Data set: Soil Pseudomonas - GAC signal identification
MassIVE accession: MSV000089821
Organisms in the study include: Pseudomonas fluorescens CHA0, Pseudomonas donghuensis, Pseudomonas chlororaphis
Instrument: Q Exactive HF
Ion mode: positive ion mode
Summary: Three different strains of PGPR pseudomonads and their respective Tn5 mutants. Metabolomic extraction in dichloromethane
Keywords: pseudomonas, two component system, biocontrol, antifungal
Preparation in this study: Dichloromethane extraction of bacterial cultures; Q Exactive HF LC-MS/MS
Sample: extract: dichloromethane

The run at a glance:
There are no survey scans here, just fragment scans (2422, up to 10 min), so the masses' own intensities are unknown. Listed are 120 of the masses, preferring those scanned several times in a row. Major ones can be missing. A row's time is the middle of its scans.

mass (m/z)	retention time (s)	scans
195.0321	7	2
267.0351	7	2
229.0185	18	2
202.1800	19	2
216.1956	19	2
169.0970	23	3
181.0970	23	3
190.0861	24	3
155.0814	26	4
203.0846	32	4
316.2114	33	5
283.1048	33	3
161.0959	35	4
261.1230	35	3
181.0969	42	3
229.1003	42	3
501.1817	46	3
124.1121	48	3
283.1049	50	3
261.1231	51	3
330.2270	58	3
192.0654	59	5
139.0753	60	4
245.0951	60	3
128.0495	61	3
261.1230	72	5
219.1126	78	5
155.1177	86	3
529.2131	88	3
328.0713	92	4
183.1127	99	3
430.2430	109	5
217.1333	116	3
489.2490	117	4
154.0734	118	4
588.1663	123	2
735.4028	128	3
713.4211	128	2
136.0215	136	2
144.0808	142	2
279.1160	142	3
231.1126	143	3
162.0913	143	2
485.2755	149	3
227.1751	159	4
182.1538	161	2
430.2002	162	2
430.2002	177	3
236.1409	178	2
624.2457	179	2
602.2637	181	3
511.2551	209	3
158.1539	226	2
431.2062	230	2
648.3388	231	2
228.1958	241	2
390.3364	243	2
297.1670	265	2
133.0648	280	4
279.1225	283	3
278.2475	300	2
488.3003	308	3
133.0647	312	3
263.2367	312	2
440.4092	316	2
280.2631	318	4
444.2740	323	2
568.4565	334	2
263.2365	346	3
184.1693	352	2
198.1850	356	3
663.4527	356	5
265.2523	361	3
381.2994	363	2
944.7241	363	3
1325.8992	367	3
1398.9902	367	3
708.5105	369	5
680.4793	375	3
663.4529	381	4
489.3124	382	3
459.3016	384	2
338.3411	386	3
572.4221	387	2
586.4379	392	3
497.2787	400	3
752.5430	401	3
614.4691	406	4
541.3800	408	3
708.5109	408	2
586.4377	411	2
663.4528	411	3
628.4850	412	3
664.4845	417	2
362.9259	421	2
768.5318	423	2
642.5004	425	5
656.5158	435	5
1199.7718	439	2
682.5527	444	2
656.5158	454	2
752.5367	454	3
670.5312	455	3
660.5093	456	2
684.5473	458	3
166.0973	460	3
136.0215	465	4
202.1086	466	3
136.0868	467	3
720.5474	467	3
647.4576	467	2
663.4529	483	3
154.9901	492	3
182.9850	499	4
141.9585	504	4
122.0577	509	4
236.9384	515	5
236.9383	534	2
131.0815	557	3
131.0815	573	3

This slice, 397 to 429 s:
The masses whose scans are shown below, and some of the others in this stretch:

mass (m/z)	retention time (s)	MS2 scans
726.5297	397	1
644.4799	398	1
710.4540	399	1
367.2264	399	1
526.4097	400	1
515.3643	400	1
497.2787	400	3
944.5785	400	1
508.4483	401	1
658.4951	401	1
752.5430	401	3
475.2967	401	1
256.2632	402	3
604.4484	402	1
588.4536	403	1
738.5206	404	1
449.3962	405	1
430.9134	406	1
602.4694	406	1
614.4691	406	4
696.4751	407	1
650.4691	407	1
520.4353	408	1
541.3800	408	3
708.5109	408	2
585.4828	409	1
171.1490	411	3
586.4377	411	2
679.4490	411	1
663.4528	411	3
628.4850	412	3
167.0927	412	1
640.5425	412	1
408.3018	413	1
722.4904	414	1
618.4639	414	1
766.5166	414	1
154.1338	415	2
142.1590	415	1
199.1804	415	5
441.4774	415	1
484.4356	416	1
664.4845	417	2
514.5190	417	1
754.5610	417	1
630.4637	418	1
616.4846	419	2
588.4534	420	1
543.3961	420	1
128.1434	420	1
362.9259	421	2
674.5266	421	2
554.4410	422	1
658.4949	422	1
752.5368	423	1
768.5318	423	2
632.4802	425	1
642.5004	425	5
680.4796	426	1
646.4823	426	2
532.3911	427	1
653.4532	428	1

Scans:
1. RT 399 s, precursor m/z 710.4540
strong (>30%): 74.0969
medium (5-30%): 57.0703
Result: Low-mass fragments fit 74.0969 C4H12N+, 57.0703 C4H9+.

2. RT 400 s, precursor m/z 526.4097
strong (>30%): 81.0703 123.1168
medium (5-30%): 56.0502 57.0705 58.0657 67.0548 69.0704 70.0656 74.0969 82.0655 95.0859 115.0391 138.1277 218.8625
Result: Best ion formula, uncertain: C30H56NO6+. Estimated probability 0.50.
Peak assignments:
138.1277: C9H16N+
123.1168: C9H15+
115.0391: C5H7O3+
95.0859: C7H11+
82.0655: C5H8N+
81.0703: C6H9+
74.0969: C4H12N+
70.0656: C4H8N+
69.0704: C5H9+
67.0548: C5H7+
58.0657: C3H8N+
57.0705: C4H9+
56.0502: C3H6N+

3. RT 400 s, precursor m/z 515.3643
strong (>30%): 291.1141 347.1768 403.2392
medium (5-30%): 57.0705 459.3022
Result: [M+H]+ of C32H51O3P; a weak lead is Irgafos 38, CCOP(Oc1c(C)cc(C(C)(C)C)cc1C(C)(C)C)Oc1c(C)cc(C(C)(C)C)cc1C(C)(C)C or something close to it. Estimated probability 0.50. Class: Benzene and substituted derivatives.
Peak assignments:
459.3022: C28H44O3P+ (loss of C4H8)
403.2392: C24H36O3P+
347.1768: C20H28O3P+
291.1141: C16H20O3P+
57.0705: C4H9+
Chance of each structure for C32H51O3P [M+H]+:
Irgafos 38, CCOP(Oc1c(C)cc(C(C)(C)C)cc1C(C)(C)C)Oc1c(C)cc(C(C)(C)C)cc1C(C)(C)C (21%)
CCCCOP(Oc1ccc(C(C)(C)C)cc1C(C)(C)C)Oc1ccc(C(C)(C)C)cc1C(C)(C)C (in silico) (7%)
tert-butyl bis(2,4-ditert-butylphenyl) phosphite, CC(C)(C)OP(Oc1ccc(C(C)(C)C)cc1C(C)(C)C)Oc1ccc(C(C)(C)C)cc1C(C)(C)C (7%)
not listed (65%)

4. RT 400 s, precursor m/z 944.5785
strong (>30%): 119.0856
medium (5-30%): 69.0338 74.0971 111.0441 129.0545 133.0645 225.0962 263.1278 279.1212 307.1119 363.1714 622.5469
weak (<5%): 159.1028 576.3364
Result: Low-mass fragments fit 133.0645 C9H9O+, 129.0545 C6H9O3+, 119.0856 C9H11+, 111.0441 C6H7O2+, 69.0338 C4H5O+.

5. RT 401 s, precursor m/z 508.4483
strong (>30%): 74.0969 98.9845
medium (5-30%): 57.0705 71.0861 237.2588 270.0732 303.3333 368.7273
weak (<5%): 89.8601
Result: Ranked ion formulas (unconfirmed): C28H63NO4P+, score 0.77. If C28H63NO4P+: fragments: 237.2588 C17H33+, 98.9845 H4O4P+, 74.0969 C4H12N+, 71.0861 C5H11+, 57.0705 C4H9+.

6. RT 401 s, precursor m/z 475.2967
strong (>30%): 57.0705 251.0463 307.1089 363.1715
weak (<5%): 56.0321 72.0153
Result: Tentatively bis(2,4-ditert-butylphenyl) hydrogen phosphate, CC(C)(C)c1ccc(OP(=O)(O)Oc2ccc(C(C)(C)C)cc2C(C)(C)C)c(C(C)(C)C)c1 (C28H43O4P, [M+H]+). Estimated probability 0.56. Class: Organic phosphoric acids and derivatives.
Peak assignments:
363.1715: C20H28O4P+
307.1089: C16H20O4P+
251.0463: C12H12O4P+
57.0705: C4H9+
Chance of each structure for C28H43O4P [M+H]+:
bis(2,4-ditert-butylphenyl) hydrogen phosphate, CC(C)(C)c1ccc(OP(=O)(O)Oc2ccc(C(C)(C)C)cc2C(C)(C)C)c(C(C)(C)C)c1 (56%)
not listed (44%)

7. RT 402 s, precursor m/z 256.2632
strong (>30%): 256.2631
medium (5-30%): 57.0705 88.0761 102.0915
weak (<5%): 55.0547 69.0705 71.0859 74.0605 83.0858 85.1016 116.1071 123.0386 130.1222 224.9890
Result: Likely Palmitamide, CCCCCCCCCCCCCCCC(N)=O or a close isomer (C16H33NO, [M+H]+). Estimated probability 0.70. Class: Fatty Acyls.
Peak assignments:
256.2631: C16H34NO+ precursor
130.1222: C7H16NO+
116.1071: C6H14NO+
102.0915: C5H12NO+
88.0761: C4H10NO+
85.1016: C6H13+
83.0858: C6H11+
74.0605: C3H8NO+
71.0859: C5H11+
69.0705: C5H9+
57.0705: C4H9+
55.0547: C4H7+

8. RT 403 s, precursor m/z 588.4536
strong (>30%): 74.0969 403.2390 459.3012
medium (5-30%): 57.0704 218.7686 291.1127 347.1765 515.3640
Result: Low-mass fragments fit 74.0969 C4H12N+, 57.0704 C4H9+.

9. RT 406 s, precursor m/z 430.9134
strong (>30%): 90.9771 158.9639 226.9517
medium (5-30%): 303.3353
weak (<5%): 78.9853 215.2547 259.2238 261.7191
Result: Likely salt cluster ion. Estimated probability 0.84.

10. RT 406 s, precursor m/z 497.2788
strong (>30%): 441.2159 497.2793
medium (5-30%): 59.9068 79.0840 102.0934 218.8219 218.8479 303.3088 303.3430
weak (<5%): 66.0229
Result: Appears at about the same time as scan 6, and together they fit one molecule, C28H43O4P, as [M+H]+ there and [M+Na]+ here. Without that clue: Best ion formula, uncertain: C24H41N4O5S+. A better scan would help confirm this.

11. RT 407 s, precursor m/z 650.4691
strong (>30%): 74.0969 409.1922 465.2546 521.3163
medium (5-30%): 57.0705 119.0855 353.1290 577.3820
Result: Low-mass fragments fit 119.0855 C9H11+, 74.0969 C4H12N+.

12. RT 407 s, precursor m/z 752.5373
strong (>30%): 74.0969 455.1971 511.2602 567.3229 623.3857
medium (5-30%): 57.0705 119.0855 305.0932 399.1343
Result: Low-mass fragments fit 119.0855 C9H11+, 74.0969 C4H12N+.

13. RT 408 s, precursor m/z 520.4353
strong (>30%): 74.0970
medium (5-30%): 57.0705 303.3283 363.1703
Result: Best ion formula, uncertain: C32H58NO4+. Estimated probability 0.53.
Peak assignments:
74.0970: C4H12N+
57.0705: C4H9+

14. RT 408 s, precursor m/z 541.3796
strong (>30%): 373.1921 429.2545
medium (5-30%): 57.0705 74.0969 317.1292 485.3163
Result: Best ion formula, uncertain: C34H54O3P+. Estimated probability 0.51. Class: Benzene and substituted derivatives.
Peak assignments:
429.2545: C26H38O3P+
373.1921: C22H30O3P+
57.0705: C4H9+

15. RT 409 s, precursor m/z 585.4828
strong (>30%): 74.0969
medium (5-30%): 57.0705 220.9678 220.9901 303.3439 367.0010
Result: Low-mass fragments fit 74.0969 C4H12N+. Ranked ion formulas (unconfirmed): C33H65N2O6+, score 0.12.

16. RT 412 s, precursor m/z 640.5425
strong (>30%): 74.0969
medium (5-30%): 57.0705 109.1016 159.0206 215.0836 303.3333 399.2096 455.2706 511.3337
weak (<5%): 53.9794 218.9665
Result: Low-mass fragments fit 109.1016 C8H13+, 74.0969 C4H12N+. Ranked ion formulas (unconfirmed): C38H75NO4P+, score 0.29.

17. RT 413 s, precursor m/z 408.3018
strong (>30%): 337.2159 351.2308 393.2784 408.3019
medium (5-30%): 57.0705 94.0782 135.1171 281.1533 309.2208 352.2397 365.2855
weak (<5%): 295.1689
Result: Neutral losses: C4H8 to 352.2397. Low-mass fragments fit 135.1171 C10H15+. Ranked ion formulas (unconfirmed): C26H38N3O+, score 0.10.

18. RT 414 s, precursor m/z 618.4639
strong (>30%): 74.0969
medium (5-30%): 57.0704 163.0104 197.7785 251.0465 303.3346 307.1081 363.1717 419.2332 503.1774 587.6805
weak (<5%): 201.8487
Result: Low-mass fragments fit 74.0969 C4H12N+, 57.0704 C4H9+.

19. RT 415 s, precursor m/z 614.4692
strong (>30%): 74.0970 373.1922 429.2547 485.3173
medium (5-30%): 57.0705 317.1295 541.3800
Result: Low-mass fragments fit 74.0970 C4H12N+. Ranked ion formulas (unconfirmed): C38H65NO3P+, score 0.22.

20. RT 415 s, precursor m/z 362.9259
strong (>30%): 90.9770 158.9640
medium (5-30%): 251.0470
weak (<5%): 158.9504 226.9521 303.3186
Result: Likely salt cluster ion. Estimated probability 0.94.

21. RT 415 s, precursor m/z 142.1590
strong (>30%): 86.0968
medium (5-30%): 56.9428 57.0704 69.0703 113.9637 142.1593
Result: Ion formula C9H20N+; adduct and structure open. Estimated probability 1.00.
Peak assignments:
142.1593: C9H20N+ precursor
86.0968: C5H12N+ (loss of C4H8)
69.0703: C5H9+ (loss of C4H11N)
57.0704: C4H9+ (loss of C5H11N)

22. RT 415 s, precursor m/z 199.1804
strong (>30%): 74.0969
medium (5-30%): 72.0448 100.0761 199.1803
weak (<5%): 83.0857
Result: C11H23N2O+; most likely C11H22N2O as [M+H]+. No structure assigned. Estimated probability 0.96. Class: Organic carbonic acids and derivatives.
Peak assignments:
199.1803: C11H23N2O+ precursor
100.0761: C5H10NO+ (loss of C6H13N)
83.0857: C6H11+
74.0969: C4H12N+
72.0448: C3H6NO+
Chance of each structure for C11H22N2O [M+H]+:
3-cyclohexyl-1,1-diethylurea, CCN(CC)C(=O)NC1CCCCC1 (20%)
not listed (80%)

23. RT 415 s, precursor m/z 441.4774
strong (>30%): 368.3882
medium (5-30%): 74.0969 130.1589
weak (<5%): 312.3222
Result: Best ion formula, uncertain: C28H61N2O+. Estimated probability 0.82.
Peak assignments:
368.3882: C24H50NO+ (loss of C4H11N)
130.1589: C8H20N+
74.0969: C4H12N+
Chance of each structure for C28H60N2O [M+H]+:
CCCCCCC(COCC(CCCCCC)C(C)N(CC)CC)C(C)N(CC)CC (9%)
10-[9-(diethylamino)decoxy]-N,N-diethyldecan-2-amine, CCN(CC)C(C)CCCCCCCCOCCCCCCCCC(C)N(CC)CC (5%)
not listed (86%)

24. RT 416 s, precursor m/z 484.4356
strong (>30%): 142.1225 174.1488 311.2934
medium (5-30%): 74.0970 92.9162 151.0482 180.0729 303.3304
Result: Best ion formula, uncertain: C29H58NO4+. Estimated probability 0.82. Class: Fatty Acyls.
Peak assignments:
174.1488: C9H20NO2+
142.1225: C8H16NO+
74.0970: C4H12N+

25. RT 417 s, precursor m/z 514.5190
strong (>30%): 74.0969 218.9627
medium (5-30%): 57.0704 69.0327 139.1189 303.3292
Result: Best ion formula, uncertain: C32H68NO3+. Estimated probability 0.82.
Peak assignments:
69.0327: C4H5O+
57.0704: C4H9+

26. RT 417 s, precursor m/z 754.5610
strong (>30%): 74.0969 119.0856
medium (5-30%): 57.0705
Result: Ranked ion formulas (unconfirmed): C46H76NO7+, score 0.78. Top candidate: [M+H]+ of C46H75NO7. If C46H76NO7+: peaks explained: 119.0856 C9H11+, 74.0969 C4H12N+, 57.0705 C4H9+.

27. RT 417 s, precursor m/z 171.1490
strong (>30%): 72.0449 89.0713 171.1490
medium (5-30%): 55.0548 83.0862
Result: C9H19N2O+; most likely C9H18N2O as [M+H]+. No structure assigned. Estimated probability 0.90.
Peak assignments:
171.1490: C9H19N2O+ precursor
89.0713: C3H9N2O+ (loss of C6H10)
83.0862: C6H11+ (loss of C3H8N2O)
72.0449: C3H6NO+ (loss of C6H13N)
55.0548: C4H7+
Chance of each structure for C9H18N2O [M+H]+:
3-Cyclohexyl-1,1-dimethylurea, CN(C)C(=O)NC1CCCCC1 (28%)
not listed (72%)

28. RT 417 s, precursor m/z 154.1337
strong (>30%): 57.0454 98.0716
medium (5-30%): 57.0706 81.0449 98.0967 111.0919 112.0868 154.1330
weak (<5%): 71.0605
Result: C8H16N3+; most likely C8H15N3 as [M+H]+. No structure assigned. Estimated probability 0.95.
Peak assignments:
154.1330: C8H16N3+ precursor
112.0868: C5H10N3+ (loss of C3H6)
111.0919: C6H11N2+ (loss of C2H5N)
98.0967: C6H12N+ (loss of C2H4N2)
98.0716: C4H8N3+ (loss of C4H8)
81.0449: C4H5N2+ (loss of C4H11N)
71.0605: C3H7N2+ (loss of C5H9N)
57.0706: C4H9+ (loss of C4H7N3)
57.0454: C2H5N2+ (loss of C6H11N)

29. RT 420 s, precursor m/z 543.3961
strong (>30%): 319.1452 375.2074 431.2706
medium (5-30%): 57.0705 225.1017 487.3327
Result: Best ion formula, uncertain: C34H56O3P+. Estimated probability 0.63. Class: Benzene and substituted derivatives.
Peak assignments:
487.3327: C30H48O3P+ (loss of C4H8)
431.2706: C26H40O3P+
319.1452: C18H24O3P+
57.0705: C4H9+

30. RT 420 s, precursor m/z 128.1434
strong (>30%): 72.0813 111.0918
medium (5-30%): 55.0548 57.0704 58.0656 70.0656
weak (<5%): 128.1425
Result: C8H18N+; most likely C8H17N as [M+H]+. No structure assigned. Estimated probability 0.93. Class: Organonitrogen compounds.
Peak assignments:
128.1425: C8H18N+ precursor
72.0813: C4H10N+ (loss of C4H8)
70.0656: C4H8N+ (loss of C4H10)
58.0656: C3H8N+ (loss of C5H10)
57.0704: C4H9+ (loss of C4H9N)
55.0548: C4H7+ (loss of C4H11N)

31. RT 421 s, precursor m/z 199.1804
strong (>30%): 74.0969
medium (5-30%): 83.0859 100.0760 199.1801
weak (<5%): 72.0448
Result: C11H23N2O+; most likely C11H22N2O as [M+H]+. No structure assigned. Estimated probability 0.96. Class: Organic carbonic acids and derivatives.
Peak assignments:
199.1801: C11H23N2O+ precursor
100.0760: C5H10NO+ (loss of C6H13N)
83.0859: C6H11+
74.0969: C4H12N+
72.0448: C3H6NO+
Chance of each structure for C11H22N2O [M+H]+:
3-cyclohexyl-1,1-diethylurea, CCN(CC)C(=O)NC1CCCCC1 (20%)
not listed (80%)

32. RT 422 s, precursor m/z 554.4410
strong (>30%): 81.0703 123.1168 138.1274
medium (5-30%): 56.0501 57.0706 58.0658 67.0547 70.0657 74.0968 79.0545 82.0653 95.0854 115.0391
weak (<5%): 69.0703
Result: Best ion formula, uncertain: C32H60NO6+. Estimated probability 0.76.
Peak assignments:
138.1274: C9H16N+
123.1168: C9H15+
115.0391: C5H7O3+
95.0854: C7H11+
82.0653: C5H8N+
81.0703: C6H9+
79.0545: C6H7+
74.0968: C4H12N+
70.0657: C4H8N+
69.0703: C5H9+
67.0547: C5H7+
58.0658: C3H8N+
57.0706: C4H9+
56.0501: C3H6N+

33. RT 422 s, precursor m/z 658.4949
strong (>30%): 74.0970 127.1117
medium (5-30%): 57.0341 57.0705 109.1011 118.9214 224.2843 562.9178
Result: Low-mass fragments fit 127.1117 C8H15O+, 109.1011 C8H13+, 74.0970 C4H12N+. Ranked ion formulas (unconfirmed): C40H69NO4P+, score 0.24.

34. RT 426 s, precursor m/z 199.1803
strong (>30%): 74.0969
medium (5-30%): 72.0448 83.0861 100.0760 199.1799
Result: C11H23N2O+; most likely C11H22N2O as [M+H]+. No structure assigned. Estimated probability 0.96. Class: Organic carbonic acids and derivatives.
Peak assignments:
199.1799: C11H23N2O+ precursor
100.0760: C5H10NO+ (loss of C6H13N)
83.0861: C6H11+
74.0969: C4H12N+
72.0448: C3H6NO+
Chance of each structure for C11H22N2O [M+H]+:
3-cyclohexyl-1,1-diethylurea, CCN(CC)C(=O)NC1CCCCC1 (20%)
not listed (80%)

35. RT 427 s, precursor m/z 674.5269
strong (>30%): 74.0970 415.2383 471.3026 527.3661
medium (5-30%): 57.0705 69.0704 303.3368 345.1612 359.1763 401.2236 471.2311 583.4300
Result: Low-mass fragments fit 74.0970 C4H12N+, 69.0704 C5H9+, 57.0705 C4H9+.

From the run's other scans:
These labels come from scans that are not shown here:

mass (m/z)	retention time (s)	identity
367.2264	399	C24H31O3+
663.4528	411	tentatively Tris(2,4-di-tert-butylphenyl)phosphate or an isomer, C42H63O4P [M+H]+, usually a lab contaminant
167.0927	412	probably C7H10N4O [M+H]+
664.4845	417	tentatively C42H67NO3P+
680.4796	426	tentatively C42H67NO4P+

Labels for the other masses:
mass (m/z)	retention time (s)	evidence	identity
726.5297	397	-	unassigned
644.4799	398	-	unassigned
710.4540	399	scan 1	unassigned
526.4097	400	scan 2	tentatively C30H56NO6+
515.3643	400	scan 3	tentatively Irgafos 38 or an isomer, C32H51O3P [M+H]+, usually a lab contaminant
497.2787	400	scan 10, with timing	tentatively C24H41N4O5S+, though it may just be [M+Na]+ of the molecule that gives 475.2967 (C28H43O4P), usually a lab contaminant
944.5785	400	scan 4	unassigned
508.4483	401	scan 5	unassigned
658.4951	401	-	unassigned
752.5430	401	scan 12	unassigned
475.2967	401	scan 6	tentatively bis(2,4-ditert-butylphenyl) hydrogen phosphate, C28H43O4P [M+H]+, usually a lab contaminant
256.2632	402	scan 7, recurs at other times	likely Palmitamide or an isomer, C16H33NO [M+H]+, usually a lab contaminant (perhaps background, or a peak's tail)
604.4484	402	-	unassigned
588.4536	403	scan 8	unassigned
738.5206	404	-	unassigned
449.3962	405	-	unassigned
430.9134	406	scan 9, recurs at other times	probably a salt cluster ion (perhaps background, or a peak's tail)
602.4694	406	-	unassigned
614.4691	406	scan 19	unassigned
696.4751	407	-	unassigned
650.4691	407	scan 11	unassigned
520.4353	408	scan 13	tentatively C32H58NO4+
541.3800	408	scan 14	tentatively C34H54O3P+
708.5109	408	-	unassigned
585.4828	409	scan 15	unassigned
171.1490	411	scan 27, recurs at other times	probably C9H18N2O [M+H]+ (perhaps background, or a peak's tail)
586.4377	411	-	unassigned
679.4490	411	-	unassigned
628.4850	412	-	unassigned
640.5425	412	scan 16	unassigned
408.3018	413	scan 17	unassigned
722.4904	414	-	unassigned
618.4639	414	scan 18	unassigned
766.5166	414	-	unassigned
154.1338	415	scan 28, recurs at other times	probably C8H15N3 [M+H]+ (perhaps background, or a peak's tail)
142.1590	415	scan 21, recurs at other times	C9H20N+ (perhaps background, or a peak's tail)
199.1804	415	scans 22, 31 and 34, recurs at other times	probably C11H22N2O [M+H]+ (perhaps background, or a peak's tail)
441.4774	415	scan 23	tentatively C28H61N2O+
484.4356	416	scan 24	tentatively C29H58NO4+
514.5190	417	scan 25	tentatively C32H68NO3+
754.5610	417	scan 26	unassigned
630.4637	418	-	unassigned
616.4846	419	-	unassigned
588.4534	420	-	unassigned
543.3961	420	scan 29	tentatively C34H56O3P+
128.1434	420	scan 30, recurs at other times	probably C8H17N [M+H]+ (perhaps background, or a peak's tail)
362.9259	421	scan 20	probably a salt cluster ion
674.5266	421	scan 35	unassigned
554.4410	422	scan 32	tentatively C32H60NO6+
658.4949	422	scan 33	unassigned
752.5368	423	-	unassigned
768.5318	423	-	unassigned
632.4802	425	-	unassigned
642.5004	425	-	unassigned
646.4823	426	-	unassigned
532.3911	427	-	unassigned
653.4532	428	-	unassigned